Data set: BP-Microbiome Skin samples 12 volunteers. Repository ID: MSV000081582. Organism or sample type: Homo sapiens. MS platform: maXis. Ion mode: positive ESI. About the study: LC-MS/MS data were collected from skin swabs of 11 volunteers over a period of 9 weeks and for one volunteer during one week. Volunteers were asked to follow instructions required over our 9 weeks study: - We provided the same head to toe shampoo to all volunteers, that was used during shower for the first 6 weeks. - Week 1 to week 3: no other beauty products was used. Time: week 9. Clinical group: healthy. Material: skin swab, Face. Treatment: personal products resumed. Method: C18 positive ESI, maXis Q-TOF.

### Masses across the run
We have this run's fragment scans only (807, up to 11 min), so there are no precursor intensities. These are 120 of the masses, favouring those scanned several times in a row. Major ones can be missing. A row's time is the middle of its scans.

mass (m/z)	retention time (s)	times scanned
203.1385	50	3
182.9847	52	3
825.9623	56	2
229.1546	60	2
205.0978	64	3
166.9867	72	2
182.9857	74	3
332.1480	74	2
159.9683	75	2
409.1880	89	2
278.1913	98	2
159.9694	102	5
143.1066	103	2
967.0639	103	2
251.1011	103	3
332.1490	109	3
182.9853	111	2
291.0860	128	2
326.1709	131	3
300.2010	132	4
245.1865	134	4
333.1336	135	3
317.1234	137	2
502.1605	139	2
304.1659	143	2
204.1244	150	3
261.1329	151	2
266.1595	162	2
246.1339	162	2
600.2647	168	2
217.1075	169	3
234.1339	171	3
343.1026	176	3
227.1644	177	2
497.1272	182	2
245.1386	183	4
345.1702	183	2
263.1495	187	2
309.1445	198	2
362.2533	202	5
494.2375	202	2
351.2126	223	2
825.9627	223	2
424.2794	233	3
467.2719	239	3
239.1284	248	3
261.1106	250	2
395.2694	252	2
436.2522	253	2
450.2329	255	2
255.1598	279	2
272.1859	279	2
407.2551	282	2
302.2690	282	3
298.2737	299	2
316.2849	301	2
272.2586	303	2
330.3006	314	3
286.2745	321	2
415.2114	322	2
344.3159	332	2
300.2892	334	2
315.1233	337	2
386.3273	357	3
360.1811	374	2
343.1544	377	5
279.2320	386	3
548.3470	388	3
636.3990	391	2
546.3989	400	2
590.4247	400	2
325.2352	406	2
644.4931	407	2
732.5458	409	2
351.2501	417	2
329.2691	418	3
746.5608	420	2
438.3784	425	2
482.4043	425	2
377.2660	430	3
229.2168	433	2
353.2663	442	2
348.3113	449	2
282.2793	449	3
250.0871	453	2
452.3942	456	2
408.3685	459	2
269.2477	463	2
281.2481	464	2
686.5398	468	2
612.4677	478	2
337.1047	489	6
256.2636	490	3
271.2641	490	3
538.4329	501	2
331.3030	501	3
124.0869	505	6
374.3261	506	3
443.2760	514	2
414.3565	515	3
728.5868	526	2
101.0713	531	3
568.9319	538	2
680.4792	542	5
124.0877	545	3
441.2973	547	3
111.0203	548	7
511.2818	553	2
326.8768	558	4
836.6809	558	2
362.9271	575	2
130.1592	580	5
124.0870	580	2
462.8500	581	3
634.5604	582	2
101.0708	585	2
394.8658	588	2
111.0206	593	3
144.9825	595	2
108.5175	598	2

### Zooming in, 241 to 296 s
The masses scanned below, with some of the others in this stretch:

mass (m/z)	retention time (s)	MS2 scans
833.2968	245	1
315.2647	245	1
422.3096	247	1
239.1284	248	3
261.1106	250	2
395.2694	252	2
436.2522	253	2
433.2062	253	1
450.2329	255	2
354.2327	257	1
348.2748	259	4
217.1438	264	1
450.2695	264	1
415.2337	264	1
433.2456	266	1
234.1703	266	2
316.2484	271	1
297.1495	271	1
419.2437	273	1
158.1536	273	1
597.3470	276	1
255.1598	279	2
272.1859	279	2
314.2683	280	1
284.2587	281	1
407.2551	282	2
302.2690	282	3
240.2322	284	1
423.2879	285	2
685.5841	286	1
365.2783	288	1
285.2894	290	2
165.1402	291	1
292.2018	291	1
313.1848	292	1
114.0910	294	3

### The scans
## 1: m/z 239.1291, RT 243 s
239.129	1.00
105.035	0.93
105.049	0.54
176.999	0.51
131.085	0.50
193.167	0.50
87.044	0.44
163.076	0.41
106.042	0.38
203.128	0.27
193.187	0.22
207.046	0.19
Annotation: Likely formula C13H18O4 ([M+H]+, ion C13H19O4+). This scan alone may not settle the call.
Structure candidates for C13H18O4 [M+H]+, most likely first:
  1-(2-hydroxypropoxy)propan-2-yl benzoate, CC(O)COCC(C)OC(=O)c1ccccc1 (0.17)
  1-(1-hydroxypropan-2-yloxy)propan-2-yl benzoate, CC(CO)OCC(C)OC(=O)c1ccccc1 (0.08)
  2-(2-hydroxypropoxy)propyl benzoate, CC(O)COC(C)COC(=O)c1ccccc1 (0.08)
  3-(3-hydroxypropoxy)propyl benzoate, O=C(OCCCOCCCO)c1ccccc1 (0.05)
  2-(1-hydroxypropan-2-yloxy)propyl benzoate, CC(CO)OC(C)COC(=O)c1ccccc1 (0.04)
  not listed (0.58)

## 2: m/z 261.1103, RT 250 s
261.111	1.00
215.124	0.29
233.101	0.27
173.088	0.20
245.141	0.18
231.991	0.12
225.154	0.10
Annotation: Appears at about the same time as scan 1, and together they fit one molecule, C13H18O4, as [M+H]+ there and [M+Na]+ here. The ion is then C13H18NaO4+.

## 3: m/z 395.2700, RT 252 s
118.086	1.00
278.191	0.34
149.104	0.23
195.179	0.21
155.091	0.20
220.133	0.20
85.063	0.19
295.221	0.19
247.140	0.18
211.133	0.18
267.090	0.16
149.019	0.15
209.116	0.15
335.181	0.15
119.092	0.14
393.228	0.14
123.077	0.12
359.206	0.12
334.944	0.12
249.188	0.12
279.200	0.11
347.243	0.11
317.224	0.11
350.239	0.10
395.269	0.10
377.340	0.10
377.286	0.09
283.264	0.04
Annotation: Neutral losses: C6H6 to 317.224. Low-mass fragments fit 118.086 C5H12NO2+.

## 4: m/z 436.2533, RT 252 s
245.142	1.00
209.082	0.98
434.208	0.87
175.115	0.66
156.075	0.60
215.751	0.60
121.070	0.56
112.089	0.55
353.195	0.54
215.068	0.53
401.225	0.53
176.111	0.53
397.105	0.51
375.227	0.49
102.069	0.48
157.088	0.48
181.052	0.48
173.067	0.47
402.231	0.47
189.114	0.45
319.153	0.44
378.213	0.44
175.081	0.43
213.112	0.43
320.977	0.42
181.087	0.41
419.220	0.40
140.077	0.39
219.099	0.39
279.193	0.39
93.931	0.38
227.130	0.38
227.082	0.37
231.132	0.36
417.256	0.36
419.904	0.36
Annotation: Composition C20H38NO9+; not identified further. This scan alone may not settle the call.

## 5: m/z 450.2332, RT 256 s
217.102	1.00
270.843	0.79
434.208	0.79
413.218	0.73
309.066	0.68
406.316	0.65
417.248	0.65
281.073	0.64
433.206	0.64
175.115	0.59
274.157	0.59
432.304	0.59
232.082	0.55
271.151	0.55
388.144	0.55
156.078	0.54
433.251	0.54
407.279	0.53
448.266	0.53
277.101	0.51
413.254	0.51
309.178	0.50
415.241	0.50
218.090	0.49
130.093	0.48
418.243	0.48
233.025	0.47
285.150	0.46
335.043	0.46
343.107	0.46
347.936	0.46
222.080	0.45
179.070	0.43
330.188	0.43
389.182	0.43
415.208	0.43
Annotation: Neutral losses: NH3 to 433.206. Composition C20H36NO10+; not identified further. This scan alone may not settle the call.

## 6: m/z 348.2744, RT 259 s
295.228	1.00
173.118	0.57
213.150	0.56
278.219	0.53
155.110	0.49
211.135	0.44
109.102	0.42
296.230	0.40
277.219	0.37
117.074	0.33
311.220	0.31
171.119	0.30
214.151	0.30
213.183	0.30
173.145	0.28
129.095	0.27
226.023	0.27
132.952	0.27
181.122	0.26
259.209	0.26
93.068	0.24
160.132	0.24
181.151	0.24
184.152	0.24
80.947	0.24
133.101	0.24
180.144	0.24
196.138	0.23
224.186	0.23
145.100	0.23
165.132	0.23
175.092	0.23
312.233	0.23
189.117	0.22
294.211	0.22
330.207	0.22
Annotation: Ion formula probably C18H38NO5+. Much of the strong signal is not assigned to this ion.

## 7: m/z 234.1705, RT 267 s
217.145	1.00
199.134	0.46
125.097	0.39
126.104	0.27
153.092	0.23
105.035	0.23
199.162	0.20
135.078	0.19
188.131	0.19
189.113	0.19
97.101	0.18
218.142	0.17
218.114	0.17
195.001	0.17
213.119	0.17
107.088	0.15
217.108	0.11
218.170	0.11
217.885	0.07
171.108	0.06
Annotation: Neutral losses: NH3 to 217.145, H2O + NH3 to 199.134, C2H7N to 189.113. [M+NH4]+ of C11H20O4; best candidate, uncertain: azelaic acid monoethyl ester, CCOC(=O)CCCCCCCC(=O)O.
Structure candidates for C11H20O4 [M+NH4]+, most likely first:
  azelaic acid monoethyl ester, CCOC(=O)CCCCCCCC(=O)O (0.59)
  not listed (0.41)

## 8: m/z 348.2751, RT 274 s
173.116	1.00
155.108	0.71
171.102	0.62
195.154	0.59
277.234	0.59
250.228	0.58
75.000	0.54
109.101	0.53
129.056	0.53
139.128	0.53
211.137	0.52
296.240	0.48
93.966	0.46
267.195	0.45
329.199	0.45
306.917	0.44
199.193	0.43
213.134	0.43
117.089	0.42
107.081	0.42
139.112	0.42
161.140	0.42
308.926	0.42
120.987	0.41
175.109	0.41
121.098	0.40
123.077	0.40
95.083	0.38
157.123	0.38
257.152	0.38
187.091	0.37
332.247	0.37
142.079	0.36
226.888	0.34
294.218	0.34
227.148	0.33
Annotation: Ion formula probably C18H38NO5+. The call may need more than this one scan. Much of the strong signal is not assigned to this ion.

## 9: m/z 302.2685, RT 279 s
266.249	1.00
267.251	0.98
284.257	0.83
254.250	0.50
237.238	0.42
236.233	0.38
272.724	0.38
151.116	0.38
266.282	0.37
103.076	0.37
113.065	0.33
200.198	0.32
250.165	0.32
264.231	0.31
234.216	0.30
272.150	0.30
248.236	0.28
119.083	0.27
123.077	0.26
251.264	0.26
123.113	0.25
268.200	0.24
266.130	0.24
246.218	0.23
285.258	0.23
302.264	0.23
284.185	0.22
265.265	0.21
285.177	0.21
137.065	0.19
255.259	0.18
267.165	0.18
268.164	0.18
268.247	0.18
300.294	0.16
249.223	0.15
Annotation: Neutral losses: H2O to 284.257, 2 H2O to 266.249, 3 H2O to 248.236. Ion formula probably C17H36NO3+. Much of the strong signal is not assigned to this ion.

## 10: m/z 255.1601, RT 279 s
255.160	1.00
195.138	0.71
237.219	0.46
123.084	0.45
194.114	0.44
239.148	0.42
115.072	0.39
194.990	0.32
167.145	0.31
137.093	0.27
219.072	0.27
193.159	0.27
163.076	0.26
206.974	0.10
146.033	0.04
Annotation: Neutral losses: C2H4O2 to 195.138. Ion formula probably C14H23O4+. This scan alone may not settle the call. Much of the strong signal is not assigned to this ion.

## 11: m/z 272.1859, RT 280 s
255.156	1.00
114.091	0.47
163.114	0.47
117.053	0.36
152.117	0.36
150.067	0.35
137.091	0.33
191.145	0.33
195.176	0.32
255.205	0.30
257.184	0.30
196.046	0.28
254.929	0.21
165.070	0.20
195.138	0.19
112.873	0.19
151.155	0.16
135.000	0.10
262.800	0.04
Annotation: Ion formula probably C14H26NO4+. This scan alone may not settle the call. Much of the strong signal is not assigned to this ion.

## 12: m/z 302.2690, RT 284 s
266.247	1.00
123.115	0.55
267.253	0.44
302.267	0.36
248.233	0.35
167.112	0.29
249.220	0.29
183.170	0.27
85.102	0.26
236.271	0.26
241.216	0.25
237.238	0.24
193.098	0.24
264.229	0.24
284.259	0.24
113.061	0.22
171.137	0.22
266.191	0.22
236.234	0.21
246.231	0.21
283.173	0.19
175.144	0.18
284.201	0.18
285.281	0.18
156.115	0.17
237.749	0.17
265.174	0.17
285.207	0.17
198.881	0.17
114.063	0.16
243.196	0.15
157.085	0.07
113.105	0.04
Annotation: Neutral losses: H2O to 284.259, 2 H2O to 266.247, C3H9N to 243.196. Ion formula probably C17H36NO3+.

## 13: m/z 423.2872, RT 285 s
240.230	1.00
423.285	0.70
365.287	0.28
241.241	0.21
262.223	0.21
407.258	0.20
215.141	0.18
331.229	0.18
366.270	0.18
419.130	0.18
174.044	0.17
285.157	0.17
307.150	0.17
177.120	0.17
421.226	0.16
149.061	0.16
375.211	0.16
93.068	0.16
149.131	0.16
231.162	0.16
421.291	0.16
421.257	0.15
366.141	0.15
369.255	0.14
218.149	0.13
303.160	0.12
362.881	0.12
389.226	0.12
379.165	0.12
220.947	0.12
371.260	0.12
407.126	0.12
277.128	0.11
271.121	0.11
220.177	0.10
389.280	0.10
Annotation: Neutral losses: 3 H2O to 369.255. [M+H]+ of C20H42N2O5S; a weak lead is CCCCCCCCCCCC(=O)NCCC[N+](C)(C)CC(O)CS(=O)(=O)[O-] or something close to it. This scan alone may not settle the call.

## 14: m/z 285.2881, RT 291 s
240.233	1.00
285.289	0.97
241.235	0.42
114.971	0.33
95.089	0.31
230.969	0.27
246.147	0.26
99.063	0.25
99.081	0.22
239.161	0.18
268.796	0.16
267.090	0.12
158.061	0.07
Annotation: Composition C17H37N2O+; not identified further. This scan alone may not settle the call.

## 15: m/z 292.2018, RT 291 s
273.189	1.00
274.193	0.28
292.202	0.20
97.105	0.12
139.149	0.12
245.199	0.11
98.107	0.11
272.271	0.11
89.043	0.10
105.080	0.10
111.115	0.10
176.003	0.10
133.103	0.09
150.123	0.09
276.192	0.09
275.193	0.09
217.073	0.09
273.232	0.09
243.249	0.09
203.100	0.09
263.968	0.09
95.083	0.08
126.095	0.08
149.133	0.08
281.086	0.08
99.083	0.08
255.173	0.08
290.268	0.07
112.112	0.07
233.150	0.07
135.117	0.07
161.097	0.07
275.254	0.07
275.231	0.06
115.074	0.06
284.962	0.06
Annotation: Low-mass fragments fit 149.133 C11H17+, 139.149 C10H19+, 135.117 C10H15+, 112.112 C7H14N+, 111.115 C8H15+.

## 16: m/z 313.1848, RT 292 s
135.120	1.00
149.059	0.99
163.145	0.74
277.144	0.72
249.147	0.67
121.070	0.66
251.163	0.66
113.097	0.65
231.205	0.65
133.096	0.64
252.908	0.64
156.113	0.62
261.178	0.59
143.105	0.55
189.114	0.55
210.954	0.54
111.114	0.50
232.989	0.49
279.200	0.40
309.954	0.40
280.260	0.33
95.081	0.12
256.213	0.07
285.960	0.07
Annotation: Low-mass fragments fit 133.096 C5H13N2O2+, 113.097 C7H13O+.

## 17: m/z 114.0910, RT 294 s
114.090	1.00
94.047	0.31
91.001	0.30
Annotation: Composition C6H12NO+; not identified further. This scan alone may not settle the call.

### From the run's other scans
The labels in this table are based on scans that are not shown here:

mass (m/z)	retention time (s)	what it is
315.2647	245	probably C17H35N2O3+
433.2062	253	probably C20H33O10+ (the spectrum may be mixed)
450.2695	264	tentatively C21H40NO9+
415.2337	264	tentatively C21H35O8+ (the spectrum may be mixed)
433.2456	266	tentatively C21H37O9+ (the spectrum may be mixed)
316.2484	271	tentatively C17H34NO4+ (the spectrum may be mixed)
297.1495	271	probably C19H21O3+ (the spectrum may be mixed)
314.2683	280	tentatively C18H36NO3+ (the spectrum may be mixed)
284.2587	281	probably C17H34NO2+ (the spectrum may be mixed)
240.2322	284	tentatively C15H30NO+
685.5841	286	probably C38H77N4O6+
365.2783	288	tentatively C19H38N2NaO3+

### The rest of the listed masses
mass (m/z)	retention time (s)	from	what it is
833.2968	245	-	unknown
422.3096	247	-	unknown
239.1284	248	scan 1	probably C13H18O4 [M+H]+
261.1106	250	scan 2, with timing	probably [M+Na]+ of the molecule that gives 239.1284 (C13H18O4)
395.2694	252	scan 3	unknown
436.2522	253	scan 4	probably C20H38NO9+
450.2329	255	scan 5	probably C20H36NO10+
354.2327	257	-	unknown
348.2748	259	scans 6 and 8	tentatively C18H38NO5+ (the spectrum may be mixed)
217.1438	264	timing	probably [M+H]+ of the molecule that gives 234.1703 (tentatively azelaic acid monoethyl ester)
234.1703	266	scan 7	tentatively azelaic acid monoethyl ester, C11H20O4 [M+NH4]+
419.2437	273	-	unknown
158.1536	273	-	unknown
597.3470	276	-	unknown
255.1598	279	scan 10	tentatively C14H23O4+ (the spectrum may be mixed)
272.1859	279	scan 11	tentatively C14H26NO4+ (the spectrum may be mixed)
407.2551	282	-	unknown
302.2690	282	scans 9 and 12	tentatively C17H36NO3+ (the spectrum may be mixed)
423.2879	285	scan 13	tentatively CCCCCCCCCCCC(=O)NCCC[N+](C)(C)CC(O)CS(=O)(=O)[O-] or an isomer, C20H42N2O5S [M+H]+, usually a lab contaminant
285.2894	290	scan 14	probably C17H37N2O+
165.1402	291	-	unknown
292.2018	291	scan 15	unknown
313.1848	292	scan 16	unknown
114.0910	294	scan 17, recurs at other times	probably C6H12NO+ (perhaps background, or a peak's tail)

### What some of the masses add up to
- At 248 s, 2 masses probably come from one molecule, C13H18O4: 239.1284 [M+H]+ and 261.1106 [M+Na]+.
- At 266 s, 2 masses probably come from one molecule, tentatively azelaic acid monoethyl ester (C11H20O4): 234.1703 [M+NH4]+ and 217.1438 [M+H]+.